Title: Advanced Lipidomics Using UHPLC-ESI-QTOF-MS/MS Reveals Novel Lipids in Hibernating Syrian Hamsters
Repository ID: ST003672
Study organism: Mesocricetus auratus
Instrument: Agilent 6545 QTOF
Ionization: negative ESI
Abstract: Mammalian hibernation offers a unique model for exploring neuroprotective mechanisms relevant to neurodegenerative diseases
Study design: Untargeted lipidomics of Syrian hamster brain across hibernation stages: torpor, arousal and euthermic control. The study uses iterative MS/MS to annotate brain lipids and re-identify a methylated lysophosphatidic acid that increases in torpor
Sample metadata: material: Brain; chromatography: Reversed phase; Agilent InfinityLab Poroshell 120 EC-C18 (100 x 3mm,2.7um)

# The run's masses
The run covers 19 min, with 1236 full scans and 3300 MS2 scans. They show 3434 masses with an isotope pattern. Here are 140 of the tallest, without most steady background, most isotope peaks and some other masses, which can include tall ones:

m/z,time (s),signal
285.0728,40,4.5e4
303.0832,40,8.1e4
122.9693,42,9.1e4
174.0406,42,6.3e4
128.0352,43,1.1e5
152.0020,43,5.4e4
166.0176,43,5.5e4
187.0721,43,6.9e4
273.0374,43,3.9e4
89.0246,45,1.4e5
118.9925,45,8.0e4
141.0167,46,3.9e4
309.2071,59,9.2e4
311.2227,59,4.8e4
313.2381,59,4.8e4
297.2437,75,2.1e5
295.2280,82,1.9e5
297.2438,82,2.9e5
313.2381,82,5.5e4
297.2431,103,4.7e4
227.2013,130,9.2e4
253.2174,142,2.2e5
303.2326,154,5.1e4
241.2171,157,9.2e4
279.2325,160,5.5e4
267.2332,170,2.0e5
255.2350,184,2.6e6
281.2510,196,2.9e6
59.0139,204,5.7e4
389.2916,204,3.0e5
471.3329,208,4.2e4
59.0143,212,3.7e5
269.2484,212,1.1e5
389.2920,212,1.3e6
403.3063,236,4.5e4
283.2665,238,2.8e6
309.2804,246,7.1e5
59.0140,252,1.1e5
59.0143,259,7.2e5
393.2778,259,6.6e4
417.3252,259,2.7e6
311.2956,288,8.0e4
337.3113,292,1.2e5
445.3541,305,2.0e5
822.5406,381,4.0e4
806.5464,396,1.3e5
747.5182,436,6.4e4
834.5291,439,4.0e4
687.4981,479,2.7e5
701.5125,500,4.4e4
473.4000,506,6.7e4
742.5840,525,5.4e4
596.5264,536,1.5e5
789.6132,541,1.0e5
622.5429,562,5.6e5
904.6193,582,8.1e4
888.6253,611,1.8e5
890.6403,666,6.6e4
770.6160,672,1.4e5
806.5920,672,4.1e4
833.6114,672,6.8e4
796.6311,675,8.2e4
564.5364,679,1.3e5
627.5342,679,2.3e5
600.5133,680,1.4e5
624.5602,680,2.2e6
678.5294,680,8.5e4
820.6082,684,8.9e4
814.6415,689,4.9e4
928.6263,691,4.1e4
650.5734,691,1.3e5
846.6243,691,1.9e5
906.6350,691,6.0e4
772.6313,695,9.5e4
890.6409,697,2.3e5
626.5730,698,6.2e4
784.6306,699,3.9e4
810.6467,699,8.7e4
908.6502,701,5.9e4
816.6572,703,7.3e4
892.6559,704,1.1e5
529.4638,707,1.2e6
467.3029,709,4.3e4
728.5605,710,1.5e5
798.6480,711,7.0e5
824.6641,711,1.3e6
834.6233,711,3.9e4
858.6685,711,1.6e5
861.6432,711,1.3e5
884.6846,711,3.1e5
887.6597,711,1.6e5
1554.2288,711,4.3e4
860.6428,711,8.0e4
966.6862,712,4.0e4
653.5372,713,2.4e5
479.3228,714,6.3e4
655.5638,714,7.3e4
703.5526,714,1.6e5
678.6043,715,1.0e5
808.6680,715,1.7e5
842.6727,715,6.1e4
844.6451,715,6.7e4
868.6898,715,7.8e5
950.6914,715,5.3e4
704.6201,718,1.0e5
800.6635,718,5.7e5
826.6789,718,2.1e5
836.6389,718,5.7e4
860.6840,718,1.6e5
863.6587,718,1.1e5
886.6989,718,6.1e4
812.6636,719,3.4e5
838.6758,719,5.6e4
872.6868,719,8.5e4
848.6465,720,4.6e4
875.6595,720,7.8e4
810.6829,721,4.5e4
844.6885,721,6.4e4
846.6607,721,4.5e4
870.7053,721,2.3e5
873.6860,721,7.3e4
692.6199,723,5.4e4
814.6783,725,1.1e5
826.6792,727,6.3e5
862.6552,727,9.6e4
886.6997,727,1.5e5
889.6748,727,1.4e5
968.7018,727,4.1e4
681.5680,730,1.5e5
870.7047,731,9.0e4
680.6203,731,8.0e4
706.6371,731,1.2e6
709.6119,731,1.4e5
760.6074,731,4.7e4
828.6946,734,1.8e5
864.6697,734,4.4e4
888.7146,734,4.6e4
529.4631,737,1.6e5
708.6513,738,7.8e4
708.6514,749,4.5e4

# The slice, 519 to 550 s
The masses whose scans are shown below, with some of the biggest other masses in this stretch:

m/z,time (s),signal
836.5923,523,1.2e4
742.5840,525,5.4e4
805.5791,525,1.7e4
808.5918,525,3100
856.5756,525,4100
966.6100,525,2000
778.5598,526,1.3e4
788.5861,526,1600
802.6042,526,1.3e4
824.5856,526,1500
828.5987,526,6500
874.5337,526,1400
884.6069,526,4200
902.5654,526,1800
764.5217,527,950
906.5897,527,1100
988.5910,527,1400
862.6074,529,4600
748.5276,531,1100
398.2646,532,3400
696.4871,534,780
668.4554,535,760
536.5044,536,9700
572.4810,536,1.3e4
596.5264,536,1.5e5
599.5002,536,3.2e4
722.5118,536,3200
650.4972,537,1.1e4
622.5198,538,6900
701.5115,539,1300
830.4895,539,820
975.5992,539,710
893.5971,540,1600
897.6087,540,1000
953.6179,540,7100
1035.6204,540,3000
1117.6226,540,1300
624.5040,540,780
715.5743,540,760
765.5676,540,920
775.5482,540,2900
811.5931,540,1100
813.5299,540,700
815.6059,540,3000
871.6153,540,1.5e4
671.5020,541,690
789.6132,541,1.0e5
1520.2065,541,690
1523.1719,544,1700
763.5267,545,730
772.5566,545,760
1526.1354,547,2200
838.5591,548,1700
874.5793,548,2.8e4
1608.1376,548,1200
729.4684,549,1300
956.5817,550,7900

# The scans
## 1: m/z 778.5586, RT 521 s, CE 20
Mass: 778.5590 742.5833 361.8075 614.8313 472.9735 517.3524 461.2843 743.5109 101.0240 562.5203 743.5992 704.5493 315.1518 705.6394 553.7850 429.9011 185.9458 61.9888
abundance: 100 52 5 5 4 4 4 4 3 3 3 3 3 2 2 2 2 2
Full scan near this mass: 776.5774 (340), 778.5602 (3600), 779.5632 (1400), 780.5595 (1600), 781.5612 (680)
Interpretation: Ion formula probably C41H81NO10P-.

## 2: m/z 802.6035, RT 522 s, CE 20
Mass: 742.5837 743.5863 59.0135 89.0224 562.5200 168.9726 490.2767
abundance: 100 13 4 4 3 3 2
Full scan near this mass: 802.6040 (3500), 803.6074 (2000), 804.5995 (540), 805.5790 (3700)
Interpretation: C44H84NO11-; most likely C42H81NO9 as [M+CH3COO]-. No structure assigned. Likely class: Sphingolipids.
Peak formulas, by exact mass: 59.0135: C2H3O2- | 742.5837: C42H80NO9- (loss of C2H4O2)

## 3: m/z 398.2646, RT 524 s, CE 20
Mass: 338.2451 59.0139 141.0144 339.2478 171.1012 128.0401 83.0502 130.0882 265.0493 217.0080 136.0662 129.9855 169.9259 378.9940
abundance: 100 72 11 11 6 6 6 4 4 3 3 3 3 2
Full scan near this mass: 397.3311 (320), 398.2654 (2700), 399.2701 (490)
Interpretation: Ion formula probably C20H36N3O5-. This scan alone may not settle the call.
Peak formulas, by exact mass: 59.0139: C2H3O2- | 83.0502: C5H7O- | 338.2451: C18H32N3O3- (loss of C2H4O2)

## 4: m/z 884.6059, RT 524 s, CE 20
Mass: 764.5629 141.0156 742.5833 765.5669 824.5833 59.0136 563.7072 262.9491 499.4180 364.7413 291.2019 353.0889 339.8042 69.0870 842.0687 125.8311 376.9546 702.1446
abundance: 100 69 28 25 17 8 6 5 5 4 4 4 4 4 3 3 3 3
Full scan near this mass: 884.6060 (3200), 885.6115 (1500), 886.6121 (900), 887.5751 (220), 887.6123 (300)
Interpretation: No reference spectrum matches. No confident formula. Precursor loses C2H4O2 to 824.5833. Small ions: 59.0136 C2H3O2-.

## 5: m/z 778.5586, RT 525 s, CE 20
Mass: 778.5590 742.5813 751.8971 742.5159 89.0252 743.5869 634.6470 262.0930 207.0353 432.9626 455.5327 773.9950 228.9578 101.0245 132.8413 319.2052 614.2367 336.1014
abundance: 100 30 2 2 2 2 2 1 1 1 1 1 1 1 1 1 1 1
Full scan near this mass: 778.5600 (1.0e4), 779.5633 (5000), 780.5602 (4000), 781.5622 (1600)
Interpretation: Appears at about the same time as scan 2, and the two masses fit one molecule, C42H81NO9, as [M+CH3COO]- there and [M+Cl]- here. From this scan alone: Ion formula probably C41H81NO10P-.

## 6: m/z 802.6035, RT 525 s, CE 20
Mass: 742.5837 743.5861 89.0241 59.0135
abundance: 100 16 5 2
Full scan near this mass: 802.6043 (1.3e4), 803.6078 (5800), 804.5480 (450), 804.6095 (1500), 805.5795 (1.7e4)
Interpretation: C44H84NO11-; most likely C42H81NO9 as [M+CH3COO]-. No structure assigned. Likely class: Sphingolipids.
Peak formulas, by exact mass: 89.0241: C3H5O3- | 742.5837: C42H80NO9- (loss of C2H4O2)

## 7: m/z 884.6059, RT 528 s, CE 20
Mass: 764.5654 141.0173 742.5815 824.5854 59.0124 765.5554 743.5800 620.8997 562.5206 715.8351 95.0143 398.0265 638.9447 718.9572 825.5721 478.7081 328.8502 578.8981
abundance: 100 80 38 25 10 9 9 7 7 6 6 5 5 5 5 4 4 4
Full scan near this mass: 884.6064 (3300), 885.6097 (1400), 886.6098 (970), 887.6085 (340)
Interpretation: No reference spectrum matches. No confident formula. Precursor loses C2H4O2 to 824.5854. Small ions: 95.0143 C5H3O2-.

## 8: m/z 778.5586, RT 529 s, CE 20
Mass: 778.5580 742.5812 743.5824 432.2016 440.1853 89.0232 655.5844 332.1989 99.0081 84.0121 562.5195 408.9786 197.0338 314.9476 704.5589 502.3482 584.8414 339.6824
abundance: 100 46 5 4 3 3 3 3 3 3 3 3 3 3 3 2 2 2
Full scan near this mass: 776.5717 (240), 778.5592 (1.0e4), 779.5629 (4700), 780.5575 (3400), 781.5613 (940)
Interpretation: Elutes with scan 2, and together they fit one molecule, C42H81NO9, as [M+CH3COO]- there and [M+Cl]- here. From this scan alone: Ion formula probably C41H81NO10P-.

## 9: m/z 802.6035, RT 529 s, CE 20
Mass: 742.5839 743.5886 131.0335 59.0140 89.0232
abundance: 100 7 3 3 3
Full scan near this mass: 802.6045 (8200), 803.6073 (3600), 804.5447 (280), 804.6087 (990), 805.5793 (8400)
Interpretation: C44H84NO11-; most likely C42H81NO9 as [M+CH3COO]-. No structure assigned. Likely class: Sphingolipids.
Peak formulas, by exact mass: 742.5839: C42H80NO9- (loss of C2H4O2)

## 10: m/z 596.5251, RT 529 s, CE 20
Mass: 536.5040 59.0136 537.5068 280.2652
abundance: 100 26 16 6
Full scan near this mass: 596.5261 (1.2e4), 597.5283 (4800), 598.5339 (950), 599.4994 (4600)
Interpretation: Ion formula C36H70NO5-; adduct and structure open. Likely class: Sphingolipids.
Peak formulas, by exact mass: 59.0136: C2H3O2- | 280.2652: C18H34NO- | 536.5040: C34H66NO3- (loss of C2H4O2)

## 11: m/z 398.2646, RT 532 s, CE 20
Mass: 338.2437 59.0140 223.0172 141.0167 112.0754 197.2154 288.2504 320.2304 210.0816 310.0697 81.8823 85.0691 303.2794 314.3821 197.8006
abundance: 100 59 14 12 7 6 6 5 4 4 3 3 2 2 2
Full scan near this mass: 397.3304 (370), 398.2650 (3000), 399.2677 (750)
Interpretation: Ion formula probably C20H36N3O5-. This scan alone may not settle the call.
Peak formulas, by exact mass: 59.0140: C2H3O2- | 141.0167: C4H3N3O3-• | 338.2437: C18H32N3O3- (loss of C2H4O2)

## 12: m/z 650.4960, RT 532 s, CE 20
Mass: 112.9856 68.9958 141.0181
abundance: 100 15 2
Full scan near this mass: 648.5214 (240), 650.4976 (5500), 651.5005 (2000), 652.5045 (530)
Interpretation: Elutes with scan 10, and together they fit one molecule, C34H67NO3, as [M+CH3COO]- there and [M+CF3COO]- here. Probably Cer 34:1;O2, C34H67NO3, as [M+CF3COO]-. Another ion of the same compound would help confirm this.
Peak formulas, by exact mass: 68.9958: CF3- | 112.9856: C2F3O2-

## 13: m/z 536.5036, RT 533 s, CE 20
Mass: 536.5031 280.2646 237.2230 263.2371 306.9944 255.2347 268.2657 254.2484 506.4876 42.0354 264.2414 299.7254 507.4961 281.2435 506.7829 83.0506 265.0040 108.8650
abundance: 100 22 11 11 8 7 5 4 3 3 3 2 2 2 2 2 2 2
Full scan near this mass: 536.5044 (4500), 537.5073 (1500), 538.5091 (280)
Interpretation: Comes out with scan 12, and the two masses fit one molecule, C34H67NO3, as [M+CF3COO]- there and [M-H]- here. That would make the ion C34H66NO3-.
Peak formulas, by exact mass: 42.0354: C2H4N- | 83.0506: C5H7O- | 237.2230: C16H29O- | 254.2484: C16H32NO- | 263.2371: C18H31O- | 280.2646: C18H34NO- | 536.5031: C34H66NO3- (precursor)

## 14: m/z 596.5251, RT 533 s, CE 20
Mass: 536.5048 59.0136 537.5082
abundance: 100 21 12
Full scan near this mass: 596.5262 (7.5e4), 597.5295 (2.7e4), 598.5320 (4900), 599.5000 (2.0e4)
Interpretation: Elutes with scan 12, and together they fit one molecule, C34H67NO3, as [M+CF3COO]- there and [M+CH3COO]- here. So this ion is probably C36H70NO5-.
Peak formulas, by exact mass: 59.0136: C2H3O2- | 536.5048: C34H66NO3- (loss of C2H4O2)

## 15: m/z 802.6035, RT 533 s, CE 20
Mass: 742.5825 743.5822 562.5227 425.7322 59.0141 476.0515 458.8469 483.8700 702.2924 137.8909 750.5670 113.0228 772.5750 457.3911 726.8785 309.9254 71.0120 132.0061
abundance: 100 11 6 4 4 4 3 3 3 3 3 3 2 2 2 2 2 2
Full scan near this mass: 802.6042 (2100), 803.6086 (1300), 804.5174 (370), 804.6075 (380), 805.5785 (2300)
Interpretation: Tentatively the lipid HexCer 36:1;O3 (C42H81NO9, [M+CH3COO]-). Another ion of the same compound would help confirm this.
Peak formulas, by exact mass: 59.0141: C2H3O2- | 742.5825: C42H80NO9- (loss of C2H4O2)

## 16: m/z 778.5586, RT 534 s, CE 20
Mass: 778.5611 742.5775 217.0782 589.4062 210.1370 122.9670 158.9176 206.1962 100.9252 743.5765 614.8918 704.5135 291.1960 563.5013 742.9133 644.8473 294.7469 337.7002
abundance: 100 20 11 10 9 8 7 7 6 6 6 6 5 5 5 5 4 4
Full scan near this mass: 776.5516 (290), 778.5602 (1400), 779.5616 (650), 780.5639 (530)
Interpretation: Appears at about the same time as scan 15, and together they fit one molecule, C42H81NO9, as [M+CH3COO]- there and [M+Cl]- here. Going by this scan only: Ion formula probably C41H81NO10P-.

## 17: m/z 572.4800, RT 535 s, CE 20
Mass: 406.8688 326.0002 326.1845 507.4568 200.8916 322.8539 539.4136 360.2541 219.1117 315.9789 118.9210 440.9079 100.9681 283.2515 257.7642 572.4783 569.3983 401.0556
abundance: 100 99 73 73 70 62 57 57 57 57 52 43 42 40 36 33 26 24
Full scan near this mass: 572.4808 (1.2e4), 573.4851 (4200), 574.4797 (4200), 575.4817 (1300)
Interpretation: Elutes with scan 12, and the two masses fit one molecule, C34H67NO3, as [M+CF3COO]- there and [M+Cl]- here. The ion is then C34H67ClNO3-.

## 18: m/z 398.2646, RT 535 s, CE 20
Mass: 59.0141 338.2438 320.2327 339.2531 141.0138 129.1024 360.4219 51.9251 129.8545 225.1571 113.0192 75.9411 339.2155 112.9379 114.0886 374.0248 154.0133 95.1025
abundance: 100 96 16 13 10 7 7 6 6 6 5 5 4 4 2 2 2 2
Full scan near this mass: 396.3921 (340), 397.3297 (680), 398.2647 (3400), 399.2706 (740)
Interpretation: Ion formula probably C20H36N3O5-.
Peak formulas, by exact mass: 59.0141: C2H3O2- | 129.1024: C6H13N2O- | 320.2327: C18H30N3O2- (loss of C2H6O3) | 338.2438: C18H32N3O3- (loss of C2H4O2)

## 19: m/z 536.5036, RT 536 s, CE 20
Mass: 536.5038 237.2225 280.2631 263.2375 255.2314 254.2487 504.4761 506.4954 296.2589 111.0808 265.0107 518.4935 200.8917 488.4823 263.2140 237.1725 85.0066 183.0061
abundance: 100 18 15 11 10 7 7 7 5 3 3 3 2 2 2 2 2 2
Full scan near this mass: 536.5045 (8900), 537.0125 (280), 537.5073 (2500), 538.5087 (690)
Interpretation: Elutes with scan 12, and together they fit one molecule, C34H67NO3, as [M+CF3COO]- there and [M-H]- here. C34H67NO3, [M-H]-: Cer 34:1;O2 or an isomer (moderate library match). Compound class: ceramide.
Peak formulas, by exact mass: 237.2225: C16H29O- | 254.2487: C16H32NO- | 255.2314: C16H31O2- | 263.2375: C18H31O- | 280.2631: C18H34NO- | 296.2589: C18H34NO2- | 488.4823: C33H62NO- (loss of CH4O2) | 504.4761: C33H62NO2- (loss of CH4O) | 506.4954: C33H64NO2- (loss of CH2O) | 536.5038: C34H66NO3- (precursor)

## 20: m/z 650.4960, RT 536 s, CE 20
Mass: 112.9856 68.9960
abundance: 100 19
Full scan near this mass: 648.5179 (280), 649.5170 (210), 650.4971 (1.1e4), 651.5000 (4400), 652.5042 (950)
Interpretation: Appears at about the same time as scan 10, and the two masses fit one molecule, C34H67NO3, as [M+CH3COO]- there and [M+CF3COO]- here. Probably Cer 34:1;O2, C34H67NO3, as [M+CF3COO]-. Another ion of the same compound would help confirm this.
Peak formulas, by exact mass: 68.9960: CF3- | 112.9856: C2F3O2-

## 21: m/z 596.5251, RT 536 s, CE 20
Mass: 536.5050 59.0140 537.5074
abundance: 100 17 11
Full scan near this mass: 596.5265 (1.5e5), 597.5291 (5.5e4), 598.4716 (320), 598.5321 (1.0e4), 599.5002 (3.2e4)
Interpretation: Appears at about the same time as scan 12, and the two masses fit one molecule, C34H67NO3, as [M+CF3COO]- there and [M+CH3COO]- here. That would make the ion C36H70NO5-.
Peak formulas, by exact mass: 59.0140: C2H3O2- | 536.5050: C34H66NO3- (loss of C2H4O2)

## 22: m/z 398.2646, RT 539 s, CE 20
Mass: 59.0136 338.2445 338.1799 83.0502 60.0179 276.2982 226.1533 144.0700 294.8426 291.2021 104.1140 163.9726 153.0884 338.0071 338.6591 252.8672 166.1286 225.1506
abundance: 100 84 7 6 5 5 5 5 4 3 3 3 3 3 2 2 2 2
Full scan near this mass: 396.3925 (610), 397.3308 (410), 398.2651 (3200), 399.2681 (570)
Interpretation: Ion formula probably C20H36N3O5-. This scan alone may not settle the call.
Peak formulas, by exact mass: 59.0136: C2H3O2- | 83.0502: C5H7O- | 338.2445: C18H32N3O3- (loss of C2H4O2)

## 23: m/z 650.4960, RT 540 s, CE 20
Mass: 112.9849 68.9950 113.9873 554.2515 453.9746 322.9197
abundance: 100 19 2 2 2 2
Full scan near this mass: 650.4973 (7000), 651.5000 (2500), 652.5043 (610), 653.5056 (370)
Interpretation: Comes out with scan 10, and together they fit one molecule, C34H67NO3, as [M+CH3COO]- there and [M+CF3COO]- here. Tentatively the lipid Cer 34:1;O2 (C34H67NO3, [M+CF3COO]-). Another ion of the same compound would help confirm this.
Peak formulas, by exact mass: 68.9950: CF3- | 112.9849: C2F3O2-

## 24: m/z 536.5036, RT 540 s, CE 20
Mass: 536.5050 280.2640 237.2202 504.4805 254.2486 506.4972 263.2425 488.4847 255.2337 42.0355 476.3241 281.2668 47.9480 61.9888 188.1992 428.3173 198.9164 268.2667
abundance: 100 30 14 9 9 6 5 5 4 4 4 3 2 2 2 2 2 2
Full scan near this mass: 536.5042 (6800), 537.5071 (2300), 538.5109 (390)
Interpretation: Comes out with scan 12, and the two masses fit one molecule, C34H67NO3, as [M+CF3COO]- there and [M-H]- here. Probably Cer 34:1;O2, C34H67NO3, as [M-H]-. Another ion of the same compound would help confirm this.
Peak formulas, by exact mass: 42.0355: C2H4N- | 254.2486: C16H32NO- | 280.2640: C18H34NO- | 488.4847: C33H62NO- (loss of CH4O2) | 536.5050: C34H66NO3- (precursor)

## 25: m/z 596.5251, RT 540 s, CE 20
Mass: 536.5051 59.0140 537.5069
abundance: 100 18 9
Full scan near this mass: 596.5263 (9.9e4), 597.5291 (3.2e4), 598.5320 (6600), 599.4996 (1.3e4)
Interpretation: Elutes with scan 12, and the two masses fit one molecule, C34H67NO3, as [M+CF3COO]- there and [M+CH3COO]- here. So this ion is probably C36H70NO5-.
Peak formulas, by exact mass: 59.0140: C2H3O2- | 536.5051: C34H66NO3- (loss of C2H4O2)

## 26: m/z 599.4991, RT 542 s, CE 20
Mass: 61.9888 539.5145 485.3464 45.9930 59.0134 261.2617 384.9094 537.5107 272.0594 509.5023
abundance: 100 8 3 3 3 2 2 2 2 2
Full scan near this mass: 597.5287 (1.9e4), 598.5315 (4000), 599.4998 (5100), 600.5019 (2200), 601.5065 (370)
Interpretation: Appears at about the same time as scan 12, and the two masses fit one molecule, C34H67NO3, as [M+CF3COO]- there and [M+NO3]- here. Without that clue: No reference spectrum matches. Formula candidates: C34H67N2O6- 0.76.

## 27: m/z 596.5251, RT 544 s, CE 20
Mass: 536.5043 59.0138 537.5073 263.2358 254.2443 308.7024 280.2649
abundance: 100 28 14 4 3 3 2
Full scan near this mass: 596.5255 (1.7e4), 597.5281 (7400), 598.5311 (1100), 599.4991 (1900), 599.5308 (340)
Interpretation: Elutes with scan 12, and the two masses fit one molecule, C34H67NO3, as [M+CF3COO]- there and [M+CH3COO]- here. That would make the ion C36H70NO5-.
Peak formulas, by exact mass: 59.0138: C2H3O2- | 536.5043: C34H66NO3- (loss of C2H4O2)

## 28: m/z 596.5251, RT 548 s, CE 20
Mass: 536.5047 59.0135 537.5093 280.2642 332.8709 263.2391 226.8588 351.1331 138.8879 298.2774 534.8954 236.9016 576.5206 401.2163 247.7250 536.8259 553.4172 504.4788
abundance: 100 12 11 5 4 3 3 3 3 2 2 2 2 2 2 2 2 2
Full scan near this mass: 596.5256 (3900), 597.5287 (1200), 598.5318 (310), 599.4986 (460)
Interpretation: This mass peaks at the same time as that of scan 12, and the two masses fit one molecule, C34H67NO3, as [M+CF3COO]- there and [M+CH3COO]- here. Going by this scan only: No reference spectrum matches. Formula candidates: C36H70NO5- 0.91. If right, neutral C34H67NO3, [M+CH3COO]-. Under C36H70NO5-: peaks explained: 536.5047 C34H66NO3-, 280.2642 C18H34NO-, 59.0135 C2H3O2-. Precursor loses C2H4O2 to 536.5047.

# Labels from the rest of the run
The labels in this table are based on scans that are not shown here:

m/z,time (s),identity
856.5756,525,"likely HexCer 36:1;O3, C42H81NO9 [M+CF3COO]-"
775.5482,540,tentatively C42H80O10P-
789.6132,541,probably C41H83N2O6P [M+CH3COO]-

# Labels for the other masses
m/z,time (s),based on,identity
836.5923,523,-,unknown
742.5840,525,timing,probably [M-H]- of the molecule that gives 856.5756 (likely HexCer 36:1;O3)
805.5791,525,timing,probably [M+NO3]- of the molecule that gives 856.5756 (likely HexCer 36:1;O3)
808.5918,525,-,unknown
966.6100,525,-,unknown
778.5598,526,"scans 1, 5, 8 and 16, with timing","tentatively C41H81NO10P-, though it may just be [M+Cl]- of the molecule that gives 856.5756 (likely HexCer 36:1;O3)"
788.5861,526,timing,probably [M+HCOO]- of the molecule that gives 856.5756 (likely HexCer 36:1;O3)
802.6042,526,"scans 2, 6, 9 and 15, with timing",probably [M+CH3COO]- of the molecule that gives 856.5756 (likely HexCer 36:1;O3)
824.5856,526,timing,probably [M-H+CH3COONa]- of the molecule that gives 856.5756 (likely HexCer 36:1;O3)
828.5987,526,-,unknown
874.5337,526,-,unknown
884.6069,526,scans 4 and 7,unknown
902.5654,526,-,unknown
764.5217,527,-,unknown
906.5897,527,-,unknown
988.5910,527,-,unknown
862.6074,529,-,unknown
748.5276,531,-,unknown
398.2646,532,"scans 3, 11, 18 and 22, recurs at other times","tentatively C20H36N3O5- (perhaps background, or a peak's tail)"
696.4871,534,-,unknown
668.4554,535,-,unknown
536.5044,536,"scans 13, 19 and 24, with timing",probably [M-H]- of the molecule that gives 650.4972 (likely Cer 34:1;O2)
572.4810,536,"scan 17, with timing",probably [M+Cl]- of the molecule that gives 650.4972 (likely Cer 34:1;O2)
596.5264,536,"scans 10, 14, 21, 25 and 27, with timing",probably [M+CH3COO]- of the molecule that gives 650.4972 (likely Cer 34:1;O2)
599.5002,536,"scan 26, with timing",probably [M+NO3]- of the molecule that gives 650.4972 (likely Cer 34:1;O2)
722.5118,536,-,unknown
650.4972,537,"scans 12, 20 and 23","likely Cer 34:1;O2, C34H67NO3 [M+CF3COO]-"
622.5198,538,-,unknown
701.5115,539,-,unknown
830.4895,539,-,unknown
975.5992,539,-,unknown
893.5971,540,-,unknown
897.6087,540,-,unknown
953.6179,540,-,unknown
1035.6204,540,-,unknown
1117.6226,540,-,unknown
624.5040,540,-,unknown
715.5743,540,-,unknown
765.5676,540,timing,probably [M+Cl]- of the molecule that gives 789.6132 (C41H83N2O6P)
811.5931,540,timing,probably [M-H+CH3COONa]- of the molecule that gives 789.6132 (C41H83N2O6P)
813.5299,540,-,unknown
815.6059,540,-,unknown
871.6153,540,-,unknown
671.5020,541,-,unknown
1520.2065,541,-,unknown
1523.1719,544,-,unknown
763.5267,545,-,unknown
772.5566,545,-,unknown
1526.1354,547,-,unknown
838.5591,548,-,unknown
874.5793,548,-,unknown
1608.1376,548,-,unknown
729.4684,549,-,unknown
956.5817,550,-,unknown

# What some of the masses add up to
- At 525 s, 6 masses probably come from one molecule, likely HexCer 36:1;O3 (C42H81NO9): 856.5756 [M+CF3COO]-, 742.5840 [M-H]-, 788.5861 [M+HCOO]-, 802.6042 [M+CH3COO]-, 805.5791 [M+NO3]- and 824.5856 [M-H+CH3COONa]-.
- At 537 s, 5 masses probably come from one molecule, likely Cer 34:1;O2 (C34H67NO3): 650.4972 [M+CF3COO]-, 536.5044 [M-H]-, 596.5264 [M+CH3COO]-, 572.4810 [M+Cl]- and 599.5002 [M+NO3]-.
- At 541 s, 3 masses probably come from one molecule, C41H83N2O6P: 789.6132 [M+CH3COO]-, 765.5676 [M+Cl]- and 811.5931 [M-H+CH3COONa]-.